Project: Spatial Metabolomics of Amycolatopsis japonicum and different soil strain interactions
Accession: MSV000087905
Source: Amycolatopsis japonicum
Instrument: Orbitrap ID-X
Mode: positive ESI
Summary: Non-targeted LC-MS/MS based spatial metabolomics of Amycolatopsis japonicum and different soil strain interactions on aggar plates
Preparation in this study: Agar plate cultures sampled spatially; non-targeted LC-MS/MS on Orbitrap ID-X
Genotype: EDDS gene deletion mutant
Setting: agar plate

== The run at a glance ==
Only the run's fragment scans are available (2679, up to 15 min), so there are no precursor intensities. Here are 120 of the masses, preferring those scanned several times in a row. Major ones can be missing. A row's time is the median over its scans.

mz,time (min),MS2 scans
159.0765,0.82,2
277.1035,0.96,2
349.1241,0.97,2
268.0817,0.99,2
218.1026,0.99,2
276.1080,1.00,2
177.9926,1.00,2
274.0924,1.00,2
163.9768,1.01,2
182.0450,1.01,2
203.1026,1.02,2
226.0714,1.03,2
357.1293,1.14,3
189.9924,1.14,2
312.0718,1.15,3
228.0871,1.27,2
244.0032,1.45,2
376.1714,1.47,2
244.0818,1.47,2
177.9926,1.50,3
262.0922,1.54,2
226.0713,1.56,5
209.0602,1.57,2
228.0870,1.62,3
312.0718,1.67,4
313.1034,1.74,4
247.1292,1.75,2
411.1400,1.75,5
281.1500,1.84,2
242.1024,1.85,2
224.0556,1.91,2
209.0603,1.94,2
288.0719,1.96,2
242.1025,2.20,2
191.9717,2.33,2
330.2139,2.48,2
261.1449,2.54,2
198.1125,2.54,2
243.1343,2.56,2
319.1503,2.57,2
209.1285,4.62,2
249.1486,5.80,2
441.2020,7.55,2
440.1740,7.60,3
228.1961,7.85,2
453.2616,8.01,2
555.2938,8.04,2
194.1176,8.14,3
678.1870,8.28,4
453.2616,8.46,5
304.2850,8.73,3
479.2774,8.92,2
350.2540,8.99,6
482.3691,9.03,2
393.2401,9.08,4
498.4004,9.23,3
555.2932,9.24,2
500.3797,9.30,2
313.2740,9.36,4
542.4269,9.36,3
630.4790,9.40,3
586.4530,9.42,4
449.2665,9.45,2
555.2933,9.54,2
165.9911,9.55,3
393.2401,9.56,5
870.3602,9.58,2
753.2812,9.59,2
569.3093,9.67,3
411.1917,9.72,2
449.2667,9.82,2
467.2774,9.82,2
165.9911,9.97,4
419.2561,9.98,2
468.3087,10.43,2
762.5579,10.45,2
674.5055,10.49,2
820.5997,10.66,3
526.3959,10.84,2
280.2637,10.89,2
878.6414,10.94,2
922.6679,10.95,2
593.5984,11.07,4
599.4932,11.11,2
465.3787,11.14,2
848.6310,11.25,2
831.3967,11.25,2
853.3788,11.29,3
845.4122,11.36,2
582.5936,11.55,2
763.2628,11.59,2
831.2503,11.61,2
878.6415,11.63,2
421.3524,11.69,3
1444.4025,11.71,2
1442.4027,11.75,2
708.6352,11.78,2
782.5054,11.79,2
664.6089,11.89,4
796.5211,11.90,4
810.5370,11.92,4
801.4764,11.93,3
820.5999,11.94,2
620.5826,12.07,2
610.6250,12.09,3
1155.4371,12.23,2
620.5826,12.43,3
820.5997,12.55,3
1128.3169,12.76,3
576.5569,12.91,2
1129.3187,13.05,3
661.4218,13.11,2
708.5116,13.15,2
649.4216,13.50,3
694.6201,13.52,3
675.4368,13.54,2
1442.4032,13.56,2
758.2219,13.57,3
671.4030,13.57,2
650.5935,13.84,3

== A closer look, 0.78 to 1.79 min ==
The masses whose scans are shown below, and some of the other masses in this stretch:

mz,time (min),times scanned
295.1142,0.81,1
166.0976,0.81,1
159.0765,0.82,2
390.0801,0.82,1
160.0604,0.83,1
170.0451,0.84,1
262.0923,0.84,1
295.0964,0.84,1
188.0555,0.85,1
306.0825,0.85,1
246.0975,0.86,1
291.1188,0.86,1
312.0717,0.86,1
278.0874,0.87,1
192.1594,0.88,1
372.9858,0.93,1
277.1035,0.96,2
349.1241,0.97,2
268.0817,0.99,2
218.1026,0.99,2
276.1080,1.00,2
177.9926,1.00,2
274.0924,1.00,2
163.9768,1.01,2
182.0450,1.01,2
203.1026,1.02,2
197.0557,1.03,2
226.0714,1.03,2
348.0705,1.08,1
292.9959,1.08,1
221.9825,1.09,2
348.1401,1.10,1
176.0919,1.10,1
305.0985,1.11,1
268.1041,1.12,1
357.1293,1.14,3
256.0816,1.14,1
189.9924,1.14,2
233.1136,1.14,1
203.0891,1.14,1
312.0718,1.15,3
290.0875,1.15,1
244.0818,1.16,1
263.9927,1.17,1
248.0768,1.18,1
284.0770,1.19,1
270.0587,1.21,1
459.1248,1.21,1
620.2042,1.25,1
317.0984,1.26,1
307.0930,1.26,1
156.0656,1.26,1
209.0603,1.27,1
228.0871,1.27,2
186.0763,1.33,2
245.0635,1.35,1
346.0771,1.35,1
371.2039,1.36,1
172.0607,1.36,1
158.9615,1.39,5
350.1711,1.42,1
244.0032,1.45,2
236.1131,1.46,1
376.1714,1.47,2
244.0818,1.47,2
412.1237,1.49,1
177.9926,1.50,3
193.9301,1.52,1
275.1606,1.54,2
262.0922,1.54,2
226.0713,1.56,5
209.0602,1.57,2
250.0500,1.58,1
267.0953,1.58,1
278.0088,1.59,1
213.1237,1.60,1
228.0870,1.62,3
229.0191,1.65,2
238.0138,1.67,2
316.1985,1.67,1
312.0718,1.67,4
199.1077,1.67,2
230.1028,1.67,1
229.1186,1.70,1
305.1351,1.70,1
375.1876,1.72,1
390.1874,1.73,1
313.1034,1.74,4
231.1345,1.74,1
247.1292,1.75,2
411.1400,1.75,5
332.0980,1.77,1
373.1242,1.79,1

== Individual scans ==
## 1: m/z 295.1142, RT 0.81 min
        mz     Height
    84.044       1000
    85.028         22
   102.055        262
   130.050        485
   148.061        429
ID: Assigned product ions: 130.050 C5H8NO3+, 84.044 C4H6NO+. The ion is C10H19N2O8+. Likely class: Carboxylic acids and derivatives.

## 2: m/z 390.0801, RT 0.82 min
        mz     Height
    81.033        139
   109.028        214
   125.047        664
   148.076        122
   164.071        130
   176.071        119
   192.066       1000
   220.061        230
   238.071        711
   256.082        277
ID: Fragment formulas: 192.066 C10H10NO3+, 109.028 C6H5O2+. Ion C11H21NO12P+, likely [M+H]+ of C11H20NO12P; structure open.
Ranked candidates for C11H20NO12P [M+H]+: O=C(O)CCC(NCC(=O)C(O)C(O)C(O)COP(=O)(O)O)C(=O)O (in silico) 12%; other 88%

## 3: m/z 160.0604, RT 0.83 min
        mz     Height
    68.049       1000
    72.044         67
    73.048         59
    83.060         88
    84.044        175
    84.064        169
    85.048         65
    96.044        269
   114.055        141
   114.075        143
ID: Peaks explained: 96.044 C5H6NO+, 84.044 C4H6NO+, 68.049 C4H6N+. The ion is C6H10NO4+.

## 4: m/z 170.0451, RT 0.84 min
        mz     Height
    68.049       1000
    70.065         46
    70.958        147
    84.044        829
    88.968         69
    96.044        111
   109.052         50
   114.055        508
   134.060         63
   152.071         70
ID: Assigned product ions: 114.055 C5H8NO2+, 84.044 C4H6NO+, 68.049 C4H6N+. The ion is C7H8NO4+.

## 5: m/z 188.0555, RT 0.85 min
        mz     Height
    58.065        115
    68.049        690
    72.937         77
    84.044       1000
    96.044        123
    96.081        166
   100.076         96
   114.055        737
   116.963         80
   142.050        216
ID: Assigned ions: 114.055 C5H8NO2+, 84.044 C4H6NO+, 68.049 C4H6N+. Ion C7H10NO5+, likely [M+H]+ of C7H9NO5; structure open.
Ranked candidates for C7H9NO5 [M+H]+: 1-(carboxymethyl)-5-oxopyrrolidine-2-carboxylic acid, O=C(O)CN1C(=O)CCC1C(=O)O 21%; other 79%

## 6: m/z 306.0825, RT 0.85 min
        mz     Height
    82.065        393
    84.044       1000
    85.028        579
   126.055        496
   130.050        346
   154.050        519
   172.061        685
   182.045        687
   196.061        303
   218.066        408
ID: Fragment formulas: 182.045 C8H8NO4+, 172.061 C7H10NO4+, 154.050 C7H8NO3+, 126.055 C6H8NO2+, 85.028 C4H5O2+, 84.044 C4H6NO+. Ion C11H16NO9+, likely [M+H]+ of C11H15NO9; structure open. Likely class: Carboxylic acids and derivatives.

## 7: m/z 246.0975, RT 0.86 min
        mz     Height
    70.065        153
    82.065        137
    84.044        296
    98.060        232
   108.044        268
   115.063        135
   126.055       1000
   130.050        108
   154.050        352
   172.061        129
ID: Assigned ions: 154.050 C7H8NO3+, 126.055 C6H8NO2+, 108.044 C6H6NO+, 98.060 C5H8NO+, 84.044 C4H6NO+, 70.065 C4H8N+. Ion C10H16NO6+, likely [M+H]+ of C10H15NO6; structure open.

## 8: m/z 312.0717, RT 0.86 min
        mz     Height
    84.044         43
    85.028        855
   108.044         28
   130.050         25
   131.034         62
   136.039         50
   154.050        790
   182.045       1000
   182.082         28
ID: Fragment formulas: 182.045 C8H8NO4+, 154.050 C7H8NO3+, 131.034 C5H7O4+, 85.028 C4H5O2+. Ion formula probably C13H14NO8+.

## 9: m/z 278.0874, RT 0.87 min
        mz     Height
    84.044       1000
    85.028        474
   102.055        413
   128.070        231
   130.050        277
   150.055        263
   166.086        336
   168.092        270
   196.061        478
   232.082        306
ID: Fragment formulas: 232.082 C9H14NO6+, 196.061 C9H10NO4+, 166.086 C9H12NO2+, 102.055 C4H8NO2+, 85.028 C4H5O2+, 84.044 C4H6NO+. The ion is C10H16NO8+. Likely class: Carboxylic acids and derivatives.

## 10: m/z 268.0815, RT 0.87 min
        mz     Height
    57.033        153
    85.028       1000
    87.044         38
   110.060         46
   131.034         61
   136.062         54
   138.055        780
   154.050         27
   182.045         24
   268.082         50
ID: Assigned ions: 138.055 C7H8NO2+, 85.028 C4H5O2+. Ion formula probably C12H14NO6+.

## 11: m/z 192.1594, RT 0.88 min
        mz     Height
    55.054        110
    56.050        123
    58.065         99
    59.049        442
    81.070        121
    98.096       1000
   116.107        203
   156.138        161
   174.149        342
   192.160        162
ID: The precursor loses H2O (water) to 174.149. [M+H]+, C9H21NO3, CC(O)CN(CC(C)O)CC(C)O, Triisopropanolamine [level 2] A positional isomer or stereoisomer could give the same spectrum.

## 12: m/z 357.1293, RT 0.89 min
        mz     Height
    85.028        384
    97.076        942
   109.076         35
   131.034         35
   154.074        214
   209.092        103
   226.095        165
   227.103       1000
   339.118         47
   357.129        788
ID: Ion formula probably C15H21N2O8+. This ion alone may not settle the call.

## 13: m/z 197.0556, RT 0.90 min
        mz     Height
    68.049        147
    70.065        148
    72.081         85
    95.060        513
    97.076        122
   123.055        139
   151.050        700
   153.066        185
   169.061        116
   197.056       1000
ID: Peaks explained: 153.066 C7H9N2O2+, 151.050 C7H7N2O2+, 95.060 C5H7N2+, 68.049 C4H6N+. Ion C8H9N2O4+, likely [M+H]+ of C8H8N2O4; structure open.

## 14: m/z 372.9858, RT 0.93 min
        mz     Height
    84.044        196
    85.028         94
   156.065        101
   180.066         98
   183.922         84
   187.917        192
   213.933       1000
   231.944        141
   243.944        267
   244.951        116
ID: Reads as inorganic or metal-containing ion.

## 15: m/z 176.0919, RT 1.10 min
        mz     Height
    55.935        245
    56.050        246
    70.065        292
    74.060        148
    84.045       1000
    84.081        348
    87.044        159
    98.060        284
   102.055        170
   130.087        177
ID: Peaks explained: 98.060 C5H8NO+, 84.081 C5H10N+, 84.045 C4H6NO+, 70.065 C4H8N+. Ion C7H14NO4+, likely [M+H]+ of C7H13NO4; structure open.

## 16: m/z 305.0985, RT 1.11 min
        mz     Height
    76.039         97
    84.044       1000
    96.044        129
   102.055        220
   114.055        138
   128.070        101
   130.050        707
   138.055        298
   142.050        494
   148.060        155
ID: Assigned product ions: 148.060 C5H10NO4+, 142.050 C6H8NO3+, 138.055 C7H8NO2+, 130.050 C5H8NO3+, 102.055 C4H8NO2+, 84.044 C4H6NO+. Ion C11H17N2O8+, likely [M+H]+ of C11H16N2O8; structure open.

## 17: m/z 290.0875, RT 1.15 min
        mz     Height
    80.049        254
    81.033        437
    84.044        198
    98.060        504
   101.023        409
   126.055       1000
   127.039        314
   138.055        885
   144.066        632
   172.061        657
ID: Fragments: 172.061 C7H10NO4+, 144.066 C6H10NO3+, 138.055 C7H8NO2+, 126.055 C6H8NO2+. The ion is C11H16NO8+. Likely class: Carboxylic acids and derivatives.

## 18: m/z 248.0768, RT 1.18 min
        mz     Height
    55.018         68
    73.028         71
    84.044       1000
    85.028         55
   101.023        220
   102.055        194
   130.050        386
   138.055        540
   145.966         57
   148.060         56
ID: Peaks explained: 138.055 C7H8NO2+, 130.050 C5H8NO3+, 101.023 C4H5O3+, 84.044 C4H6NO+. Tentatively N(2)-Succinylglutamate, O=C(O)CCC(=O)NC(CCC(=O)O)C(=O)O (C9H13NO7, [M+H]+). Likely class: Carboxylic acids and derivatives.
Ranked candidates for C9H13NO7 [M+H]+: N(2)-Succinylglutamate, O=C(O)CCC(=O)NC(CCC(=O)O)C(=O)O 64%; other 36%

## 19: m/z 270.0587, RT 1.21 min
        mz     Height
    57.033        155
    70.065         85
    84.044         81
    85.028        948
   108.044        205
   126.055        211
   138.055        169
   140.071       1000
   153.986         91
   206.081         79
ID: Elutes with scan 18, and together they fit one molecule, C9H13NO7, as [M+H]+ there and [M+Na]+ here. So this ion is probably C9H13NNaO7+.

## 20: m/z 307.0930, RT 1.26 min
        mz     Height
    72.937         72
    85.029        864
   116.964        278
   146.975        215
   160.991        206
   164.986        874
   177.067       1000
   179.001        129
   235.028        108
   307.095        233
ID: Fragments with one fitting formula: 85.029 C4H5O2+. No confident formula. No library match.

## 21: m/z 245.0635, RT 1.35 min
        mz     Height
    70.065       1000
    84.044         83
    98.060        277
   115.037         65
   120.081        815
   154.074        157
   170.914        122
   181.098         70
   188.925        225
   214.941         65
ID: Fragments with one fitting formula: 98.060 C5H8NO+, 84.044 C4H6NO+, 70.065 C4H8N+. Often a marker: 70.065 (proline immonium); isomers are possible. No confident formula. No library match.

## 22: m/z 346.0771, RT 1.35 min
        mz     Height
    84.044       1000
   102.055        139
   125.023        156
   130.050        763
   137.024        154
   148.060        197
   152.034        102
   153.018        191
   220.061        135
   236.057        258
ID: Fragments: 153.018 C7H5O4+, 148.060 C5H10NO4+, 137.024 C7H5O3+, 130.050 C5H8NO3+, 125.023 C6H5O3+, 84.044 C4H6NO+. Ion formula probably C13H16NO10+. Likely class: Carboxylic acids and derivatives.

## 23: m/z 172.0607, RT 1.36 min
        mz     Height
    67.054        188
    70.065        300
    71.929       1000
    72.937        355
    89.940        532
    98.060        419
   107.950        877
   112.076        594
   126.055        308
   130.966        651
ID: Losses from the precursor: CH2O2 to 126.055, C2H2O3 to 98.060. The ion is C7H10NO4+. A better scan would help confirm this. Much of the strong signal is not assigned to this ion.

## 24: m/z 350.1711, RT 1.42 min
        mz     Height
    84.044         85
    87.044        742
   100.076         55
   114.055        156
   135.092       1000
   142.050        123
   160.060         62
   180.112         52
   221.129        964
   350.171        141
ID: Ion formula probably C17H24N3O5+. This ion alone may not settle the call.

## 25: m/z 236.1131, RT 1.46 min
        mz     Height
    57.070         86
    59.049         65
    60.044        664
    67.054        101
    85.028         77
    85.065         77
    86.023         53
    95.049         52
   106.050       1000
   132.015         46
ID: Assigned product ions: 106.050 C3H8NO3+, 85.065 C5H9O+, 85.028 C4H5O2+, 67.054 C5H7+, 60.044 C2H6NO+, 57.070 C4H9+. Ion C9H18NO6+, likely [M+H]+ of C9H17NO6; structure open.
Ranked candidates for C9H17NO6 [M+H]+: CC(C)(CO)C(O)C(=O)NCC(O)C(=O)O (in silico) 9%; CC(C)(CO)C(O)C(=O)NC(CO)C(=O)O (in silico) 3%; other 88%

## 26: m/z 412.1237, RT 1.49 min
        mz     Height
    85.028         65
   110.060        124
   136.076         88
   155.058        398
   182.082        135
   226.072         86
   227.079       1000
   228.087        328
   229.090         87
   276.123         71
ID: Assigned product ions: 276.123 C15H18NO4+, 228.087 C10H14NO5+, 226.072 C10H12NO5+, 182.082 C9H12NO3+, 136.076 C8H10NO+, 110.060 C6H8NO+. Ion C18H22NO10+, likely [M+H]+ of C18H21NO10; structure open.

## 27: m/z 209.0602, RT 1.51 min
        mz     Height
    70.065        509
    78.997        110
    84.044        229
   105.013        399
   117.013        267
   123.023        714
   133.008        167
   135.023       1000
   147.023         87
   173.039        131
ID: Losses from the precursor: 2 H2O to 173.039. Fragments with one fitting formula: 84.044 C4H6NO+, 70.065 C4H8N+. Often a marker: 84.044 (glutamate or glutamine fragment), 70.065 (proline immonium); isomers are possible. No confident formula. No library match.

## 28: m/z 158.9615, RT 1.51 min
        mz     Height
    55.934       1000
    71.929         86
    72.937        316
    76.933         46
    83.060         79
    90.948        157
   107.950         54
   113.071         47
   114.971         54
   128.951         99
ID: Reads as salt cluster ion.

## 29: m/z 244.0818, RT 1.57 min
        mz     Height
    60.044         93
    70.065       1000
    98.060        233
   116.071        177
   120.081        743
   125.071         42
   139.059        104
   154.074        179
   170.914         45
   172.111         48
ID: Tentatively 2-(3-carboxypropanoylamino)hexanedioic acid, O=C(O)CCCC(NC(=O)CCC(=O)O)C(=O)O (C10H15NO7, [M+H-H2O]+). Likely class: Carboxylic acids and derivatives. A better scan would help confirm this.
Ranked candidates: 2-(3-carboxypropanoylamino)hexanedioic acid, O=C(O)CCCC(NC(=O)CCC(=O)O)C(=O)O as [M+H-H2O]+ 55%; 2-(2,5-dioxopyrrolidin-1-yl)hexanedioic acid, O=C(O)CCCC(C(=O)O)N1C(=O)CCC1=O as [M+H]+ 4%; other 41%

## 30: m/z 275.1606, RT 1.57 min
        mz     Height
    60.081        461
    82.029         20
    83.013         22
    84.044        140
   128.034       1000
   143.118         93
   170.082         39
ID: Fragments: 143.118 C7H15N2O+, 128.034 C5H6NO3+, 84.044 C4H6NO+, 60.081 C3H10N+. Ion formula probably C12H23N2O5+.

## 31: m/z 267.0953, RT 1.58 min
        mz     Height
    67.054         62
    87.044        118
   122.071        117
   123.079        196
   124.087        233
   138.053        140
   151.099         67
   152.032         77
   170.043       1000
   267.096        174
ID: The ion is C10H16N2NaO5+. This ion alone may not settle the call.

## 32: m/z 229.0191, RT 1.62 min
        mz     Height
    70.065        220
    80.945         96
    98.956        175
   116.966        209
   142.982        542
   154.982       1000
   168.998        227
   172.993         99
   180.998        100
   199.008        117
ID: Losses from the precursor: CH2O to 199.008, C2H4O2 to 168.998. No confident formula. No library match.

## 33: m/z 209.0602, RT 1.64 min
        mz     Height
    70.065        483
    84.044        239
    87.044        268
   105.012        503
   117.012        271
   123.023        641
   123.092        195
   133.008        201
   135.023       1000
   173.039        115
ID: Losses from the precursor: 2 H2O to 173.039. Fragments with one fitting formula: 87.044 C4H7O2+, 84.044 C4H6NO+, 70.065 C4H8N+. Often a marker: 84.044 (glutamate or glutamine fragment), 70.065 (proline immonium); isomers are possible. No confident formula. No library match.

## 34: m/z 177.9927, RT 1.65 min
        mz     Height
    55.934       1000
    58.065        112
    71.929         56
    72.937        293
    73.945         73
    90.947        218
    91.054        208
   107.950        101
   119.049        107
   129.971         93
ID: Reads as inorganic or metal-containing ion.

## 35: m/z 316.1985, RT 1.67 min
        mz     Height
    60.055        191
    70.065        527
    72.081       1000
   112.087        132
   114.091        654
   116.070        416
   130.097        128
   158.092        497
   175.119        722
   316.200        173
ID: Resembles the [M+H]+ spectrum of Arg-C5:0 (CCCCC(=O)NC(CCCNC(=N)N)C(=O)O, m/z 259.1765); the precursor differs by +C2H3NO. Ion C13H26N5O4+, neutral C13H25N5O4. The scaffold is a hypothesis.

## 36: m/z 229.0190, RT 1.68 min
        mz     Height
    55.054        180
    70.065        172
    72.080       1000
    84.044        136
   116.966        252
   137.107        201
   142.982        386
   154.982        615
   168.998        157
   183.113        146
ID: Losses from the precursor: C2H4O2 to 168.998. No confident formula. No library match.

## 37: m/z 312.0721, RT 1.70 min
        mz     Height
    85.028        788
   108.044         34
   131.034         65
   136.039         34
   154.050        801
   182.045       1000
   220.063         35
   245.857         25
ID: Peaks explained: 182.045 C8H8NO4+, 154.050 C7H8NO3+, 131.034 C5H7O4+, 85.028 C4H5O2+. Ion formula probably C13H14NO8+.

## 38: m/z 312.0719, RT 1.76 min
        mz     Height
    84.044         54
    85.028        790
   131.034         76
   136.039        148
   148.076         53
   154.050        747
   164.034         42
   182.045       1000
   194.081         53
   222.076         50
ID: Fragment formulas: 182.045 C8H8NO4+, 154.050 C7H8NO3+, 136.039 C7H6NO2+, 131.034 C5H7O4+, 85.028 C4H5O2+, 84.044 C4H6NO+. Ion formula probably C13H14NO8+.

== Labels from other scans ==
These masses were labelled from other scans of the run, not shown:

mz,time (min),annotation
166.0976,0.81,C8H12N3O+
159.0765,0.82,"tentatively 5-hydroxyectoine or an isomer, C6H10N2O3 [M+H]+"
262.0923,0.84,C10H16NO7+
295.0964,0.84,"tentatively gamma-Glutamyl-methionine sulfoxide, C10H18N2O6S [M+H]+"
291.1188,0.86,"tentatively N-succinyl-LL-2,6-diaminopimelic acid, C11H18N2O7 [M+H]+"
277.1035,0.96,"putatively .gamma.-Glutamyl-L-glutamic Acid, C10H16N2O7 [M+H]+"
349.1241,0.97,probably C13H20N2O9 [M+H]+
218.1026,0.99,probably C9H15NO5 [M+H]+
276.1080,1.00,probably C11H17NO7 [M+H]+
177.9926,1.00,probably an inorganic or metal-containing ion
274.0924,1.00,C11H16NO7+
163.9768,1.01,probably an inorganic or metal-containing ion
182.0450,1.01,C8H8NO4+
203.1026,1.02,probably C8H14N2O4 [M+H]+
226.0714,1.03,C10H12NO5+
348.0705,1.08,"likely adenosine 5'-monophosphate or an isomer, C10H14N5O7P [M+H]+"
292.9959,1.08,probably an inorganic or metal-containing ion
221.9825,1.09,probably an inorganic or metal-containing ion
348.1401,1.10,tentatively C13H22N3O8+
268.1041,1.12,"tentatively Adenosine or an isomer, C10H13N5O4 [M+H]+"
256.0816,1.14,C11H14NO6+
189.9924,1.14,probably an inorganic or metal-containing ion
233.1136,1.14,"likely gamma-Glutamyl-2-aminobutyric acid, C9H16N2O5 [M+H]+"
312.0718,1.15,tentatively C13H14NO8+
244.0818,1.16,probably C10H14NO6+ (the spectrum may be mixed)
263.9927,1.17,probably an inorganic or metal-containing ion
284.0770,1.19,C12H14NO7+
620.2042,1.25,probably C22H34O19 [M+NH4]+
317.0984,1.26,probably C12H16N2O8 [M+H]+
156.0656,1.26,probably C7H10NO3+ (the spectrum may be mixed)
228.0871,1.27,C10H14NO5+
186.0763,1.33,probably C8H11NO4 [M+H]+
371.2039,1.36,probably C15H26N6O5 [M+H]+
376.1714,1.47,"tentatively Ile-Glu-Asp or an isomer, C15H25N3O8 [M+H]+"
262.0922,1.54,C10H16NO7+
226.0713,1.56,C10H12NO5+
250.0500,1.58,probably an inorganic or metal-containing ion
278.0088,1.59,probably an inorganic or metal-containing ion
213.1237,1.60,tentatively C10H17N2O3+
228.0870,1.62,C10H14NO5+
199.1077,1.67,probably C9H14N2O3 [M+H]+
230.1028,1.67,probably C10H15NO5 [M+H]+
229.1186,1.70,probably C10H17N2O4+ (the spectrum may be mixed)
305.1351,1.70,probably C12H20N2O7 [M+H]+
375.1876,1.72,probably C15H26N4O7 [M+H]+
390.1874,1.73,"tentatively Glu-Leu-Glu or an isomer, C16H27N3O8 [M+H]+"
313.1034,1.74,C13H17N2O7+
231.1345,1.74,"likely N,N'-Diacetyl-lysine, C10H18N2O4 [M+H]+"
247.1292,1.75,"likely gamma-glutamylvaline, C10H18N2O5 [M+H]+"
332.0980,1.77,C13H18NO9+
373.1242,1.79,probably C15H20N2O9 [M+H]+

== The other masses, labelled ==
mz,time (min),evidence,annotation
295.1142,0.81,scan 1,C10H19N2O8+
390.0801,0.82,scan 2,probably C11H20NO12P [M+H]+
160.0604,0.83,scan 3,C6H10NO4+
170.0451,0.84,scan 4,C7H8NO4+
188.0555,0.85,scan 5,probably C7H9NO5 [M+H]+
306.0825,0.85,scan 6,probably C11H15NO9 [M+H]+
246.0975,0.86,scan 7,probably C10H15NO6 [M+H]+
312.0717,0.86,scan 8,tentatively C13H14NO8+
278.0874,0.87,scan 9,C10H16NO8+
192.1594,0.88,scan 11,"putatively Triisopropanolamine, C9H21NO3 [M+H]+, usually a lab contaminant"
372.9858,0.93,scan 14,probably an inorganic or metal-containing ion
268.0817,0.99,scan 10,tentatively C12H14NO6+
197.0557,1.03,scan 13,probably C8H8N2O4 [M+H]+
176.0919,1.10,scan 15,probably C7H13NO4 [M+H]+
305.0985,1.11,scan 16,probably C11H16N2O8 [M+H]+
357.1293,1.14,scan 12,tentatively C15H21N2O8+
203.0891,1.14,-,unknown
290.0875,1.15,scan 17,C11H16NO8+
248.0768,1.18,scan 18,"tentatively N(2)-Succinylglutamate, C9H13NO7 [M+H]+"
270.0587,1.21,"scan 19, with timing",probably [M+Na]+ of the molecule that gives 248.0768 (tentatively N(2)-Succinylglutamate)
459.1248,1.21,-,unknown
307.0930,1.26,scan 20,unknown
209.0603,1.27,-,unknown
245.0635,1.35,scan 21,unknown
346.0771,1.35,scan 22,tentatively C13H16NO10+
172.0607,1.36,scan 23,probably C7H10NO4+ (the spectrum may be mixed)
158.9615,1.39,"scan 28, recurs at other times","probably a salt cluster ion (perhaps background, or a peak's tail)"
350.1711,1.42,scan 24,tentatively C17H24N3O5+
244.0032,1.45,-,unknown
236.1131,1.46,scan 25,probably C9H17NO6 [M+H]+
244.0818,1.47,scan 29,"tentatively 2-(3-carboxypropanoylamino)hexanedioic acid, C10H15NO7 [M+H-H2O]+"
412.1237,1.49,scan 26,probably C18H21NO10 [M+H]+
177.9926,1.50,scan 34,probably an inorganic or metal-containing ion
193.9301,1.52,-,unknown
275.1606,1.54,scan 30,tentatively C12H23N2O5+
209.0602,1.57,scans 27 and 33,unknown
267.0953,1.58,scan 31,probably C10H16N2NaO5+
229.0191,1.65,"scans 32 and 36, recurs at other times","unknown (perhaps background, or a peak's tail)"
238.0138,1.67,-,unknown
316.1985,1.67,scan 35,probably C13H25N5O4 [M+H]+
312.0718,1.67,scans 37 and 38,tentatively C13H14NO8+
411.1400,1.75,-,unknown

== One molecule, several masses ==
- At 1.18 min, 2 masses probably come from one molecule, tentatively N(2)-Succinylglutamate (C9H13NO7): 248.0768 [M+H]+ and 270.0587 [M+Na]+.